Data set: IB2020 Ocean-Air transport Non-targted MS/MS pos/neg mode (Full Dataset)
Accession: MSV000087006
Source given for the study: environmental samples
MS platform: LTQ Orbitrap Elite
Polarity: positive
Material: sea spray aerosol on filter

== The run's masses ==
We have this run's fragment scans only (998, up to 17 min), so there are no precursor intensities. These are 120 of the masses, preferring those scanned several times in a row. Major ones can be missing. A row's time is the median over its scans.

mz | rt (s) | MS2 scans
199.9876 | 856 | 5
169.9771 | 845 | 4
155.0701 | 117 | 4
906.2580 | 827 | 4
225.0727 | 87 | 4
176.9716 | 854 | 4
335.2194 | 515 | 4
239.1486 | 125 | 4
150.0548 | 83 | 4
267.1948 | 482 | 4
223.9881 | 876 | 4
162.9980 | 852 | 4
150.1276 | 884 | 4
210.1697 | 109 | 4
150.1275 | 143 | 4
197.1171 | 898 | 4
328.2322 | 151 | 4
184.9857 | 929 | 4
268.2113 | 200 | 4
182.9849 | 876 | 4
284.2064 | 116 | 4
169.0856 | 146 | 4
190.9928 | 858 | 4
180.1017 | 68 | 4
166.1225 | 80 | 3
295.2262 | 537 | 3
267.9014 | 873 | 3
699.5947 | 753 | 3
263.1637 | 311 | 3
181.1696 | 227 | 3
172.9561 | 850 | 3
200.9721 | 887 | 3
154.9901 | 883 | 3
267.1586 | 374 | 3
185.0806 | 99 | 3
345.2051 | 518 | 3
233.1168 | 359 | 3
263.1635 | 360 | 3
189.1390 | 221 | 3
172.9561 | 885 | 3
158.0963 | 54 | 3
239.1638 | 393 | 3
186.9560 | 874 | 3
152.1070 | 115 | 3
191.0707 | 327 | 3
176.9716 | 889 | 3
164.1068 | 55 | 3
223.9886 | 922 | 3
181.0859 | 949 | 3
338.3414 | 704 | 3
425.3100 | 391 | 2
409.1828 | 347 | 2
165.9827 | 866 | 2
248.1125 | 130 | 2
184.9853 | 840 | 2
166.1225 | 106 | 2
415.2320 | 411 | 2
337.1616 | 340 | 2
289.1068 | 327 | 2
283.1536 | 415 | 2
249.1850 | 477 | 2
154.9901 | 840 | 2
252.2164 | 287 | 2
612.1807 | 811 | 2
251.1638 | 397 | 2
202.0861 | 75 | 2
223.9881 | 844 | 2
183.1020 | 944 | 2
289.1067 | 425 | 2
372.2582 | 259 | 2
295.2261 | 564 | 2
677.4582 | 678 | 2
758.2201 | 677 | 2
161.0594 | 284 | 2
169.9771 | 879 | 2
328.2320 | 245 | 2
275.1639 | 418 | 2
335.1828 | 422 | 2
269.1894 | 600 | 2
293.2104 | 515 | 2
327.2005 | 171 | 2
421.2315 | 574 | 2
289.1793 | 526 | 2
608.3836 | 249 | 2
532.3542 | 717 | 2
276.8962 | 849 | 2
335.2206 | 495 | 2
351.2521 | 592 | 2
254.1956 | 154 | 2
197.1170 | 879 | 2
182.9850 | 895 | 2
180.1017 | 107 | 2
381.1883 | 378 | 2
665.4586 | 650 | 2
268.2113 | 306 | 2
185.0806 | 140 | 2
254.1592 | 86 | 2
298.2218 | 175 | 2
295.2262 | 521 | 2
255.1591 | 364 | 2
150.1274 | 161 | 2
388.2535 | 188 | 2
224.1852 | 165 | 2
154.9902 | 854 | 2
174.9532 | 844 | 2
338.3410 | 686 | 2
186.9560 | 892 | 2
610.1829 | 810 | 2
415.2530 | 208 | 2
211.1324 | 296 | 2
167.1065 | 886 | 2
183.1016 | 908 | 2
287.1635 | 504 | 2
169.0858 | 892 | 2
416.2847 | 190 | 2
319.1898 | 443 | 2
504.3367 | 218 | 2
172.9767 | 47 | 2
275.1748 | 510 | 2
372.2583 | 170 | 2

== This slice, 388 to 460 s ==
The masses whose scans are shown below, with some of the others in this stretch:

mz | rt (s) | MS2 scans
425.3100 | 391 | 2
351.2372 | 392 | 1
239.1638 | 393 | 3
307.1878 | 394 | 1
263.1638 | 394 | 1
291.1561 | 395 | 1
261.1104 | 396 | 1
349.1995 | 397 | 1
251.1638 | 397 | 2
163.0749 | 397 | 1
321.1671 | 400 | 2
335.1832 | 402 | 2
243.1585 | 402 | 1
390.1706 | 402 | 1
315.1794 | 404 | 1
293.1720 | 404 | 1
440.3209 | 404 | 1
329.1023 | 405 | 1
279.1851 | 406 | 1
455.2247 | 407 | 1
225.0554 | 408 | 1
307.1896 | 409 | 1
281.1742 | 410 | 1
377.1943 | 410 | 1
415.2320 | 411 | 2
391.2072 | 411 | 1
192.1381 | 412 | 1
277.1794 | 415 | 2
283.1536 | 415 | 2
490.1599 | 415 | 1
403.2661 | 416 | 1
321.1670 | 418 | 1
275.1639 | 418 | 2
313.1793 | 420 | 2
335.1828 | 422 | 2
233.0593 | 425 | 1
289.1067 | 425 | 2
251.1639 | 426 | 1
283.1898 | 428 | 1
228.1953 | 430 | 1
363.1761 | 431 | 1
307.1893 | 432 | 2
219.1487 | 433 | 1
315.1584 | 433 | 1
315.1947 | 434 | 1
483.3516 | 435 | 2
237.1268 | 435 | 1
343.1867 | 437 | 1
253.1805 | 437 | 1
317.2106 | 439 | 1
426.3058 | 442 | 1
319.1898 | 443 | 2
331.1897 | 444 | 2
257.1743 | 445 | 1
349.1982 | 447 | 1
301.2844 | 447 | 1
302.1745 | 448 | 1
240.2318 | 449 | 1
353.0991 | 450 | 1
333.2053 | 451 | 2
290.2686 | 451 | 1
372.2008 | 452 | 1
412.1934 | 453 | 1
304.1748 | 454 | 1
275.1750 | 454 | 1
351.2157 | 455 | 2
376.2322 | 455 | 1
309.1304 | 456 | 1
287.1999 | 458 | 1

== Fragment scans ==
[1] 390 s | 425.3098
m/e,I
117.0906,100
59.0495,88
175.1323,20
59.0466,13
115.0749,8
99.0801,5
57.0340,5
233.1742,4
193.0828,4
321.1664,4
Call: [M+H]+ of C21H44O8; best candidate, uncertain: PPG (7), CC(O)COC(C)COC(C)COC(C)COC(C)COC(C)COC(C)CO. Class: Organooxygen compounds.
Structure candidates for C21H44O8 [M+H]+, most likely first:
  PPG (7), CC(O)COC(C)COC(C)COC(C)COC(C)COC(C)COC(C)CO: 0.66
  something else: 0.34
Peak assignments:
  m/z 233.1742 C12H25O4+
  m/z 175.1323 C9H19O3+
  m/z 117.0906 C6H13O2+
  m/z 115.0749 C6H11O2+
  m/z 99.0801 C6H11O+
  m/z 59.0495 C3H7O+
  m/z 57.0340 C3H5O+

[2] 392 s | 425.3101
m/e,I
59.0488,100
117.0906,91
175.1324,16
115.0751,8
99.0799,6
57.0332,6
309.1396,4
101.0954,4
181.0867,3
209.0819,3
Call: [M+H]+ of C21H44O8. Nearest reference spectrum PPG (7), CC(O)COC(C)COC(C)COC(C)COC(C)COC(C)COC(C)CO; the fit is partial, so an isomer is as likely. Belongs to Organooxygen compounds.
Peak assignments:
  m/z 175.1324 C9H19O3+
  m/z 117.0906 C6H13O2+
  m/z 115.0751 C6H11O2+
  m/z 99.0799 C6H11O+
  m/z 59.0488 C3H7O+
  m/z 57.0332 C3H5O+

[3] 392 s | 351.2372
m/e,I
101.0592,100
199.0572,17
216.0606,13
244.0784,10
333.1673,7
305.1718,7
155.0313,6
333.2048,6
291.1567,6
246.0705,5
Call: Ion C17H35O7+, likely [M+H]+ of C17H34O7; structure open. This scan alone may not settle the call.
Peak assignments:
  m/z 101.0592 C5H9O2+

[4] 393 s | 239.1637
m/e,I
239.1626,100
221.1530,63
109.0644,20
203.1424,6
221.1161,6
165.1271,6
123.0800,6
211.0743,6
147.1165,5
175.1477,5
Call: Ion C14H23O3+, likely [M+H]+ of C14H22O3; structure open.
Peak assignments:
  m/z 239.1626 C14H23O3+ (precursor)
  m/z 221.1530 C14H21O2+ loss of H2O
  m/z 203.1424 C14H19O+ loss of 2 H2O
  m/z 175.1477 C13H19+ loss of CH2O2 + H2O
  m/z 165.1271 C11H17O+ loss of C3H6O2
  m/z 147.1165 C11H15+ loss of C3H8O3
  m/z 123.0800 C8H11O+
  m/z 109.0644 C7H9O+

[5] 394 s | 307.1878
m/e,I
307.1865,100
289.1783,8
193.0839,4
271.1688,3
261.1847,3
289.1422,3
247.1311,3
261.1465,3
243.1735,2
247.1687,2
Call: Tentative composition C16H28NaO4+. This ion alone may not settle the call.

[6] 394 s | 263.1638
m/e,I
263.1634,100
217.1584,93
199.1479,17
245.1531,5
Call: Composition C16H23O3+; not identified further.
Peak assignments:
  m/z 263.1634 C16H23O3+ (precursor)
  m/z 245.1531 C16H21O2+ loss of H2O
  m/z 217.1584 C15H21O+ loss of CH2O2
  m/z 199.1479 C15H19+ loss of CH2O2 + H2O

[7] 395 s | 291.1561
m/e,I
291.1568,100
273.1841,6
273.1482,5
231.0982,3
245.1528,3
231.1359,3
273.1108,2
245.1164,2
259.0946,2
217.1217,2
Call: Composition C15H24NaO4+; not identified further. This ion alone may not settle the call.

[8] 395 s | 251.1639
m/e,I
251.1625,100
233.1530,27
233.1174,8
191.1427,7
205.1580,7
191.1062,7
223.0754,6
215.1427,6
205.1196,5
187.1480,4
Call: Composition C15H23O3+; not identified further.
Peak assignments:
  m/z 251.1625 C15H23O3+ (precursor)
  m/z 233.1530 C15H21O2+ loss of H2O
  m/z 215.1427 C15H19O+ loss of 2 H2O
  m/z 205.1580 C14H21O+ loss of CH2O2
  m/z 191.1427 C13H19O+ loss of C2H4O2
  m/z 191.1062 C12H15O2+ loss of C3H8O
  m/z 187.1480 C14H19+ loss of CH2O2 + H2O

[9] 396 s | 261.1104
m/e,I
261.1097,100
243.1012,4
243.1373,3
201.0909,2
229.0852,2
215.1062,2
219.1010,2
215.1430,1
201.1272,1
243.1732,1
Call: Losses from the precursor: CH4O to 229.0852.

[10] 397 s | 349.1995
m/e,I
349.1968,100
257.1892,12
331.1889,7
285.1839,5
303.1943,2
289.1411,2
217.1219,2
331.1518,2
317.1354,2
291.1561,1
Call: Ranked ion formulas (unconfirmed): C20H29O5+ 0.89. If right, neutral C20H28O5, [M+H]+. Assuming C20H29O5+: assigned ions: 331.1889 C20H27O4+, 303.1943 C19H27O3+, 285.1839 C19H25O2+, 257.1892 C18H25O+, 217.1219 C14H17O2+. Losses from the precursor: H2O to 331.1889, CH2O2 to 303.1943, CH2O2 + H2O to 285.1839.

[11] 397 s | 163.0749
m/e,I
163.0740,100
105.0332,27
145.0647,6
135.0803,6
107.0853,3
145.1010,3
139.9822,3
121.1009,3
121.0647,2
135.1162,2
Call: Composition C10H11O2+; not identified further.
Peak assignments:
  m/z 163.0740 C10H11O2+ (precursor)
  m/z 145.0647 C10H9O+ loss of H2O
  m/z 135.0803 C9H11O+ loss of CO
  m/z 121.0647 C8H9O+ loss of C2H2O
  m/z 107.0853 C8H11+ loss of C2O2
  m/z 105.0332 C7H5O+ loss of C3H6O

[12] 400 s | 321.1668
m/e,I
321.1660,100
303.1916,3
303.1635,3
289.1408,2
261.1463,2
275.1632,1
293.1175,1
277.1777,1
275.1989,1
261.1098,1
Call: Ion C16H26NaO5+, likely [M+Na]+ of C16H26O5; structure open.

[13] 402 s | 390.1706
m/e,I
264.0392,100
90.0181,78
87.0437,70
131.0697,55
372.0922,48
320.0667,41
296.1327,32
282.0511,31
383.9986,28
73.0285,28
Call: By mass alone: 131.0697 C6H11O3+, 87.0437 C4H7O2+, 73.0285 C3H5O2+.

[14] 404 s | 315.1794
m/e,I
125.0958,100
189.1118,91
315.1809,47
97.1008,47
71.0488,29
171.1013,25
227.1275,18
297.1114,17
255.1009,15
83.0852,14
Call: Tentative composition C16H27O6+. This ion alone may not settle the call.
Peak assignments:
  m/z 315.1809 C16H27O6+ (precursor)
  m/z 227.1275 C12H19O4+ loss of C4H8O2
  m/z 189.1118 C9H17O4+
  m/z 171.1013 C9H15O3+
  m/z 125.0958 C8H13O+
  m/z 97.1008 C7H13+
  m/z 83.0852 C6H11+
  m/z 71.0488 C4H7O+

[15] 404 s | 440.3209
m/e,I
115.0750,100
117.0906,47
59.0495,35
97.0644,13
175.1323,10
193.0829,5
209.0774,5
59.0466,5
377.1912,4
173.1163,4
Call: Ion C21H46NO8+, likely [M+NH4]+ of C21H42O8; structure open. Class: Organooxygen compounds.
Structure candidates for C21H42O8 [M+NH4]+, most likely first:
  CC(O)COC(C)COC(C)COC(C)COC(C)COC(C)COCC1CO1 (in silico): 0.11
  CC(CO)OCC(C)OCC(C)OCC(C)OCC(C)OCC(C)OCC1CO1 (in silico): 0.04
  something else: 0.85
Peak assignments:
  m/z 175.1323 C9H19O3+
  m/z 173.1163 C9H17O3+
  m/z 117.0906 C6H13O2+
  m/z 115.0750 C6H11O2+
  m/z 97.0644 C6H9O+
  m/z 59.0495 C3H7O+

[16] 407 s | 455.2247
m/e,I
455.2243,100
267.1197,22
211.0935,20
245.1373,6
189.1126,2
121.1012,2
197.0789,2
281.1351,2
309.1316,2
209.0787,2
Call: Ion C21H36NaO9+, likely [M+Na]+ of C21H36O9; structure open.
Peak assignments:
  m/z 455.2243 C21H36NaO9+ (precursor)
  m/z 281.1351 C13H22NaO5+
  m/z 267.1197 C12H20NaO5+
  m/z 245.1373 C12H21O5+
  m/z 211.0935 C9H16NaO4+
  m/z 209.0787 C9H14NaO4+
  m/z 121.1012 C9H13+

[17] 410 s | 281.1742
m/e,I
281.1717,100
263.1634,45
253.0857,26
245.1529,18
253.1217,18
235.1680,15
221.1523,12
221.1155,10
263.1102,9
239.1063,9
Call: Composition C16H25O4+; not identified further.
Peak assignments:
  m/z 281.1717 C16H25O4+ (precursor)
  m/z 263.1634 C16H23O3+ loss of H2O
  m/z 245.1529 C16H21O2+ loss of 2 H2O
  m/z 235.1680 C15H23O2+ loss of CH2O2
  m/z 221.1523 C14H21O2+ loss of C2H4O2
  m/z 221.1155 C13H17O3+ loss of C3H8O

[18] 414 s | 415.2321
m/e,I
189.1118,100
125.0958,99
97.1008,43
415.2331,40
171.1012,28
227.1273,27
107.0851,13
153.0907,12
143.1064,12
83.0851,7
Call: Composition C21H35O8+; not identified further.
Peak assignments:
  m/z 415.2331 C21H35O8+ (precursor)
  m/z 227.1273 C12H19O4+
  m/z 189.1118 C9H17O4+
  m/z 171.1012 C9H15O3+
  m/z 153.0907 C9H13O2+
  m/z 143.1064 C8H15O2+
  m/z 125.0958 C8H13O+
  m/z 107.0851 C8H11+
  m/z 97.1008 C7H13+
  m/z 83.0851 C6H11+

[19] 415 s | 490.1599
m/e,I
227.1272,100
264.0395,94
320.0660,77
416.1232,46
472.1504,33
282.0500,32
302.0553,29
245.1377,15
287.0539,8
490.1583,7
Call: Ranked ion formulas (unconfirmed): C26H24N3O7+ 0.79. If right, neutral C26H23N3O7, [M+H]+. Assuming C26H24N3O7+: fragment formulas: 416.1232 C23H18N3O5+, 320.0660 C17H10N3O4+, 287.0539 C15H11O6+, 282.0500 C14H8N3O4+.

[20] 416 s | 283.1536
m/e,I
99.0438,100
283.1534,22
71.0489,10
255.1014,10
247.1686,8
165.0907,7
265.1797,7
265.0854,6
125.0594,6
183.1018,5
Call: Composition C15H23O5+; not identified further.
Structure candidates for C15H22O5 [M+H]+, most likely first:
  artemisinin, CC1CCC2C(C)C(=O)OC3OC4(C)CCC1C32OO4: 0.08
  2,5,8,11,14-Pentadecanepentone, CC(=O)CCC(=O)CCC(=O)CCC(=O)CCC(C)=O: 0.05
  something else: 0.87
Peak assignments:
  m/z 283.1534 C15H23O5+ (precursor)
  m/z 183.1018 C10H15O3+
  m/z 165.0907 C10H13O2+
  m/z 125.0594 C7H9O2+
  m/z 99.0438 C5H7O2+
  m/z 71.0489 C4H7O+

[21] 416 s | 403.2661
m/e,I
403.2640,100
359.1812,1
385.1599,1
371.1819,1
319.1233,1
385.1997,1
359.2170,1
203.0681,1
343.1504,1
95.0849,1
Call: Tentative composition C19H40NaO7+. This ion alone may not settle the call.

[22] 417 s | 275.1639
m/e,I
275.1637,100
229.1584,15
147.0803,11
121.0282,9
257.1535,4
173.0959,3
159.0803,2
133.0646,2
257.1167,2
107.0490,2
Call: Composition C17H23O3+; not identified further.
Peak assignments:
  m/z 275.1637 C17H23O3+ (precursor)
  m/z 257.1535 C17H21O2+ loss of H2O
  m/z 229.1584 C16H21O+ loss of CH2O2
  m/z 173.0959 C12H13O+
  m/z 159.0803 C11H11O+
  m/z 147.0803 C10H11O+
  m/z 133.0646 C9H9O+
  m/z 121.0282 C7H5O2+
  m/z 107.0490 C7H7O+

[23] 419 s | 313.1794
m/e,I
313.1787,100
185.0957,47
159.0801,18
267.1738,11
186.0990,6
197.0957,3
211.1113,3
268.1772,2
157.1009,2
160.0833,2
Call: Composition C20H25O3+; not identified further. Class: Prenol lipids.
Peak assignments:
  m/z 313.1787 C20H25O3+ (precursor)
  m/z 267.1738 C19H23O+ loss of CH2O2
  m/z 211.1113 C15H15O+
  m/z 197.0957 C14H13O+
  m/z 185.0957 C13H13O+
  m/z 159.0801 C11H11O+
  m/z 157.1009 C12H13+

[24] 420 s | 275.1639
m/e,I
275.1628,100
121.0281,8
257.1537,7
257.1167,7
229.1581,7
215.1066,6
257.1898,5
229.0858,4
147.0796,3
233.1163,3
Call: Ion C17H23O3+, likely [M+H]+ of C17H22O3; structure open.
Structure candidates for C17H22O3 [M+H]+, most likely first:
  Podocarpic acid, CC1(C(=O)O)CCCC2(C)c3cc(O)ccc3CCC12: 0.40
  13-Hydroxy-8,11,13-podocarpatrien-18-oic acid, CC1(C(=O)O)CCCC2(C)c3ccc(O)cc3CCC12: 0.09
  something else: 0.51
Peak assignments:
  m/z 275.1628 C17H23O3+ (precursor)
  m/z 257.1537 C17H21O2+ loss of H2O
  m/z 233.1163 C14H17O3+ loss of C3H6
  m/z 229.1581 C16H21O+ loss of CH2O2
  m/z 215.1066 C14H15O2+ loss of C3H8O
  m/z 147.0796 C10H11O+
  m/z 121.0281 C7H5O2+

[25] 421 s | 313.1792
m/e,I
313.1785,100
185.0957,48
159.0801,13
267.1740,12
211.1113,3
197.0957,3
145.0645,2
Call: Composition C20H25O3+; not identified further. Class: Prenol lipids.
Peak assignments:
  m/z 313.1785 C20H25O3+ (precursor)
  m/z 267.1740 C19H23O+ loss of CH2O2
  m/z 211.1113 C15H15O+
  m/z 197.0957 C14H13O+
  m/z 185.0957 C13H13O+
  m/z 159.0801 C11H11O+

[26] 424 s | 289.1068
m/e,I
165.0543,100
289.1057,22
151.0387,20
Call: Ion C16H17O5+, likely [M+H]+ of C16H16O5; structure open.
Peak assignments:
  m/z 289.1057 C16H17O5+ (precursor)
  m/z 165.0543 C9H9O3+
  m/z 151.0387 C8H7O3+

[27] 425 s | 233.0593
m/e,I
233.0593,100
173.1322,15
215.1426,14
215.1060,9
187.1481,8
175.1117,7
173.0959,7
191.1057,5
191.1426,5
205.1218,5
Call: Unknown.

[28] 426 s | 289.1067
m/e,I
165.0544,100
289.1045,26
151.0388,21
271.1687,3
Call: Ion C16H17O5+, likely [M+H]+ of C16H16O5; structure open.
Peak assignments:
  m/z 289.1045 C16H17O5+ (precursor)
  m/z 165.0544 C9H9O3+
  m/z 151.0388 C8H7O3+

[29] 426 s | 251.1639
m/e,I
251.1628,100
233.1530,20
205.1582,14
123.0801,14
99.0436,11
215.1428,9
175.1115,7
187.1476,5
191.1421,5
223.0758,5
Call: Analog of parthenolide (C=C1C(=O)OC2C1CCC(C)=CCCC1(C)OC21); mass difference +2.0157, +H2. Likely C15H22O3, observed as [M+H]+. The formula is firmer than the structure.
Peak assignments:
  m/z 251.1628 C15H23O3+ (precursor)
  m/z 233.1530 C15H21O2+ loss of H2O
  m/z 215.1428 C15H19O+ loss of 2 H2O
  m/z 205.1582 C14H21O+ loss of CH2O2
  m/z 191.1421 C13H19O+ loss of C2H4O2
  m/z 187.1476 C14H19+ loss of CH2O2 + H2O
  m/z 175.1115 C12H15O+ loss of C3H8O2
  m/z 123.0801 C8H11O+

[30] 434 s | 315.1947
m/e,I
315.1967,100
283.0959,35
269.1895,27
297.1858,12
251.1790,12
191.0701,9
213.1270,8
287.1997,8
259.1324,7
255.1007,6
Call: Losses from the precursor: CO to 287.1997, CH2O2 to 269.1895, C4H8 to 259.1324, CH2O2 + H2O to 251.1790.

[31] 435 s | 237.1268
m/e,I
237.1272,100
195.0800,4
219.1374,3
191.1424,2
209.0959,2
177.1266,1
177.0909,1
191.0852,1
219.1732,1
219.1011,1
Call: Losses from the precursor: C2H4 to 209.0959, C3H6 to 195.0800, C2H6O to 191.0852.

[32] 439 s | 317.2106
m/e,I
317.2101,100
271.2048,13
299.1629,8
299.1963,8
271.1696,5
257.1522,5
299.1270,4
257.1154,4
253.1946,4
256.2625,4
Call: Ion C20H29O3+, likely [M+H]+ of C20H28O3; structure open.
Peak assignments:
  m/z 317.2101 C20H29O3+ (precursor)
  m/z 271.2048 C19H27O+ loss of CH2O2
  m/z 257.1522 C17H21O2+ loss of C3H8O
  m/z 253.1946 C19H25+ loss of CH2O2 + H2O

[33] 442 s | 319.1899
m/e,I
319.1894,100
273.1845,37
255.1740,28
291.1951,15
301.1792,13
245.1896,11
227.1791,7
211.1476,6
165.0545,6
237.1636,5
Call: Composition C19H27O4+; not identified further.
Peak assignments:
  m/z 319.1894 C19H27O4+ (precursor)
  m/z 301.1792 C19H25O3+ loss of H2O
  m/z 291.1951 C18H27O3+ loss of CO
  m/z 273.1845 C18H25O2+ loss of CH2O2
  m/z 255.1740 C18H23O+ loss of CH2O2 + H2O
  m/z 245.1896 C17H25O+ loss of C2H2O3
  m/z 237.1636 C18H21+
  m/z 227.1791 C17H23+ loss of C2H4O4
  m/z 211.1476 C16H19+
  m/z 165.0545 C9H9O3+

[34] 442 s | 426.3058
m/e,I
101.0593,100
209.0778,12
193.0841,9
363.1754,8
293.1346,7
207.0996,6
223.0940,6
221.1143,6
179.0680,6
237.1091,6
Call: Ion C20H44NO8+, likely [M+NH4]+ of C20H40O8; structure open. This scan alone may not settle the call.
Structure candidates for C20H40O8 [M+NH4]+, most likely first:
  CC(=O)OCC(C)OCC(C)OCC(C)OCC(C)OCC(C)OCC(C)O (in silico): 0.09
  CC(=O)OC(C)COC(C)COC(C)COC(C)COC(C)COC(C)CO (in silico): 0.03
  something else: 0.88
Peak assignments:
  m/z 101.0593 C5H9O2+

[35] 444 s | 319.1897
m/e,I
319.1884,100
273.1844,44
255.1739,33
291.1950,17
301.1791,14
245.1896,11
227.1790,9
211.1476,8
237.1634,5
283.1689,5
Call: Composition C19H27O4+; not identified further.
Peak assignments:
  m/z 319.1884 C19H27O4+ (precursor)
  m/z 301.1791 C19H25O3+ loss of H2O
  m/z 291.1950 C18H27O3+ loss of CO
  m/z 283.1689 C19H23O2+ loss of 2 H2O
  m/z 273.1844 C18H25O2+ loss of CH2O2
  m/z 255.1739 C18H23O+ loss of CH2O2 + H2O
  m/z 245.1896 C17H25O+ loss of C2H2O3
  m/z 237.1634 C18H21+
  m/z 227.1790 C17H23+ loss of C2H4O4
  m/z 211.1476 C16H19+

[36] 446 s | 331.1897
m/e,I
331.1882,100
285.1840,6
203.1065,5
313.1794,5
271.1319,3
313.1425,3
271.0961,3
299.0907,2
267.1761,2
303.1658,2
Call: Composition C20H27O4+; not identified further.
Peak assignments:
  m/z 331.1882 C20H27O4+ (precursor)
  m/z 313.1794 C20H25O3+ loss of H2O
  m/z 285.1840 C19H25O2+ loss of CH2O2
  m/z 271.1319 C17H19O3+ loss of C3H8O
  m/z 203.1065 C13H15O2+

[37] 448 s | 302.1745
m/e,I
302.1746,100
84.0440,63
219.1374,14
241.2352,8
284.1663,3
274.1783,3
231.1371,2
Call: Composition C18H24NO3+; not identified further.
Peak assignments:
  m/z 302.1746 C18H24NO3+ (precursor)
  m/z 274.1783 C17H24NO2+ loss of CO
  m/z 219.1374 C14H19O2+ loss of C4H5NO
  m/z 84.0440 C4H6NO+

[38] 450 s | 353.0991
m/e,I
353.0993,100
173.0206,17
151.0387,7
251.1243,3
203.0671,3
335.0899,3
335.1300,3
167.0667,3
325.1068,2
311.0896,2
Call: Tentative composition C18H18NaO6+.
Peak assignments:
  m/z 353.0993 C18H18NaO6+ (precursor)
  m/z 311.0896 C18H15O5+
  m/z 203.0671 C10H12NaO3+
  m/z 173.0206 C8H6NaO3+
  m/z 167.0667 C7H12NaO3+
  m/z 151.0387 C8H7O3+

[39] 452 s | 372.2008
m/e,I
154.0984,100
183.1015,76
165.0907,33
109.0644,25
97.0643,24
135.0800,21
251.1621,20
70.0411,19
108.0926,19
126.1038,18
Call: Ranked ion formulas (unconfirmed): C18H30NO7+ 0.69. Assuming C18H30NO7+: fragment formulas: 183.1015 C10H15O3+, 165.0907 C10H13O2+, 135.0800 C9H11O+, 109.0644 C7H9O+, 97.0643 C6H9O+.

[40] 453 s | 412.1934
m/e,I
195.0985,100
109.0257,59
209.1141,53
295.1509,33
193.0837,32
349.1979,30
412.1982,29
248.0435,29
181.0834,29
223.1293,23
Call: Losses from the precursor: C8H13NO5 to 209.1141.

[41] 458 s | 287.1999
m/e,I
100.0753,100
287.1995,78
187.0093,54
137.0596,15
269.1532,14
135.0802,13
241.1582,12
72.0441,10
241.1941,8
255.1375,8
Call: Composition C19H27O2+; not identified further. This scan alone may not settle the call.

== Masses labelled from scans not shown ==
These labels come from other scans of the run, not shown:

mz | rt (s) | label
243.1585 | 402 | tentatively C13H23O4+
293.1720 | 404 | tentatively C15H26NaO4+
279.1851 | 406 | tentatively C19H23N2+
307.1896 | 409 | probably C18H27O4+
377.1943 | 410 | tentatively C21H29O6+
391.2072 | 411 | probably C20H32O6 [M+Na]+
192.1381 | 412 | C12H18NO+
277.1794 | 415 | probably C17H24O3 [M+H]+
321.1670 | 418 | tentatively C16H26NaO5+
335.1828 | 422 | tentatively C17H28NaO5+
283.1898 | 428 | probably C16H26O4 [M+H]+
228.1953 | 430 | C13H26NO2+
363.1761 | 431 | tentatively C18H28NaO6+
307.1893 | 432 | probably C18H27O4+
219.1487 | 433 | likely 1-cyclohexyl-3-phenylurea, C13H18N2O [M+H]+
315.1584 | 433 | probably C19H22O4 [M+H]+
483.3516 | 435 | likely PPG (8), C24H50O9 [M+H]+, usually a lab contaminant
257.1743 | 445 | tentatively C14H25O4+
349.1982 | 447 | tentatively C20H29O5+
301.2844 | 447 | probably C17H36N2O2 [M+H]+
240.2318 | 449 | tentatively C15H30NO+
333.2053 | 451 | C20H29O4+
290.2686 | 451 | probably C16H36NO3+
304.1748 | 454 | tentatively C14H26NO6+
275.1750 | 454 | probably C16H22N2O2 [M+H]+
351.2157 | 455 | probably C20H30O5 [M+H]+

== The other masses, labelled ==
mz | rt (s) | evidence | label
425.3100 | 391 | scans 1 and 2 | tentatively PPG (7), C21H44O8 [M+H]+, usually a lab contaminant
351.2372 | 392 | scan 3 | probably C17H34O7 [M+H]+
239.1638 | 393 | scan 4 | probably C14H22O3 [M+H]+
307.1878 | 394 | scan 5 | tentatively C16H28NaO4+
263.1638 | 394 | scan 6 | C16H23O3+
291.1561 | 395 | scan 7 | probably C15H24NaO4+
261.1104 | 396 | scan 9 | unknown
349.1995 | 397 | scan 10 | unknown
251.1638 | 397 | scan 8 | C15H23O3+
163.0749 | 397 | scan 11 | C10H11O2+
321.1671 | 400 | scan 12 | probably C16H26O5 [M+Na]+
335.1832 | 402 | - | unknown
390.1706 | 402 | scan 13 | unknown
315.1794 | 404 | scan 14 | tentatively C16H27O6+
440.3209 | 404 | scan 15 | probably C21H42O8 [M+NH4]+
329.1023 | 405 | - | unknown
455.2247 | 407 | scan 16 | probably C21H36O9 [M+Na]+
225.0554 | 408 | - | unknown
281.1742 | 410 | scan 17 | C16H25O4+
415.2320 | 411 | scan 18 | C21H35O8+
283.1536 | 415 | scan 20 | C15H23O5+
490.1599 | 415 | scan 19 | unknown
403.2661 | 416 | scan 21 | tentatively C19H40NaO7+
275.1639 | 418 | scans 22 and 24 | probably C17H22O3 [M+H]+
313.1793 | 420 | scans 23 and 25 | C20H25O3+
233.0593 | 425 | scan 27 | unknown
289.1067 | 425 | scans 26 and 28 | probably C16H16O5 [M+H]+
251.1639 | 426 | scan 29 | probably C15H22O3 [M+H]+
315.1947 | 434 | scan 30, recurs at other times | unknown (perhaps background, or a peak's tail)
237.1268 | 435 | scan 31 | unknown
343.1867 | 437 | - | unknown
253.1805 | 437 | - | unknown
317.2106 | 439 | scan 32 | probably C20H28O3 [M+H]+
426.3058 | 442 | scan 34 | probably C20H40O8 [M+NH4]+
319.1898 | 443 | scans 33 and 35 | C19H27O4+
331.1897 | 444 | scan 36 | C20H27O4+
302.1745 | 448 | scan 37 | C18H24NO3+
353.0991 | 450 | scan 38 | tentatively C18H18NaO6+
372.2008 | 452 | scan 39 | unknown
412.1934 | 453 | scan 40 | unknown
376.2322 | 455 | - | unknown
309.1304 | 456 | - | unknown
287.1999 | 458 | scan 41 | probably C19H27O2+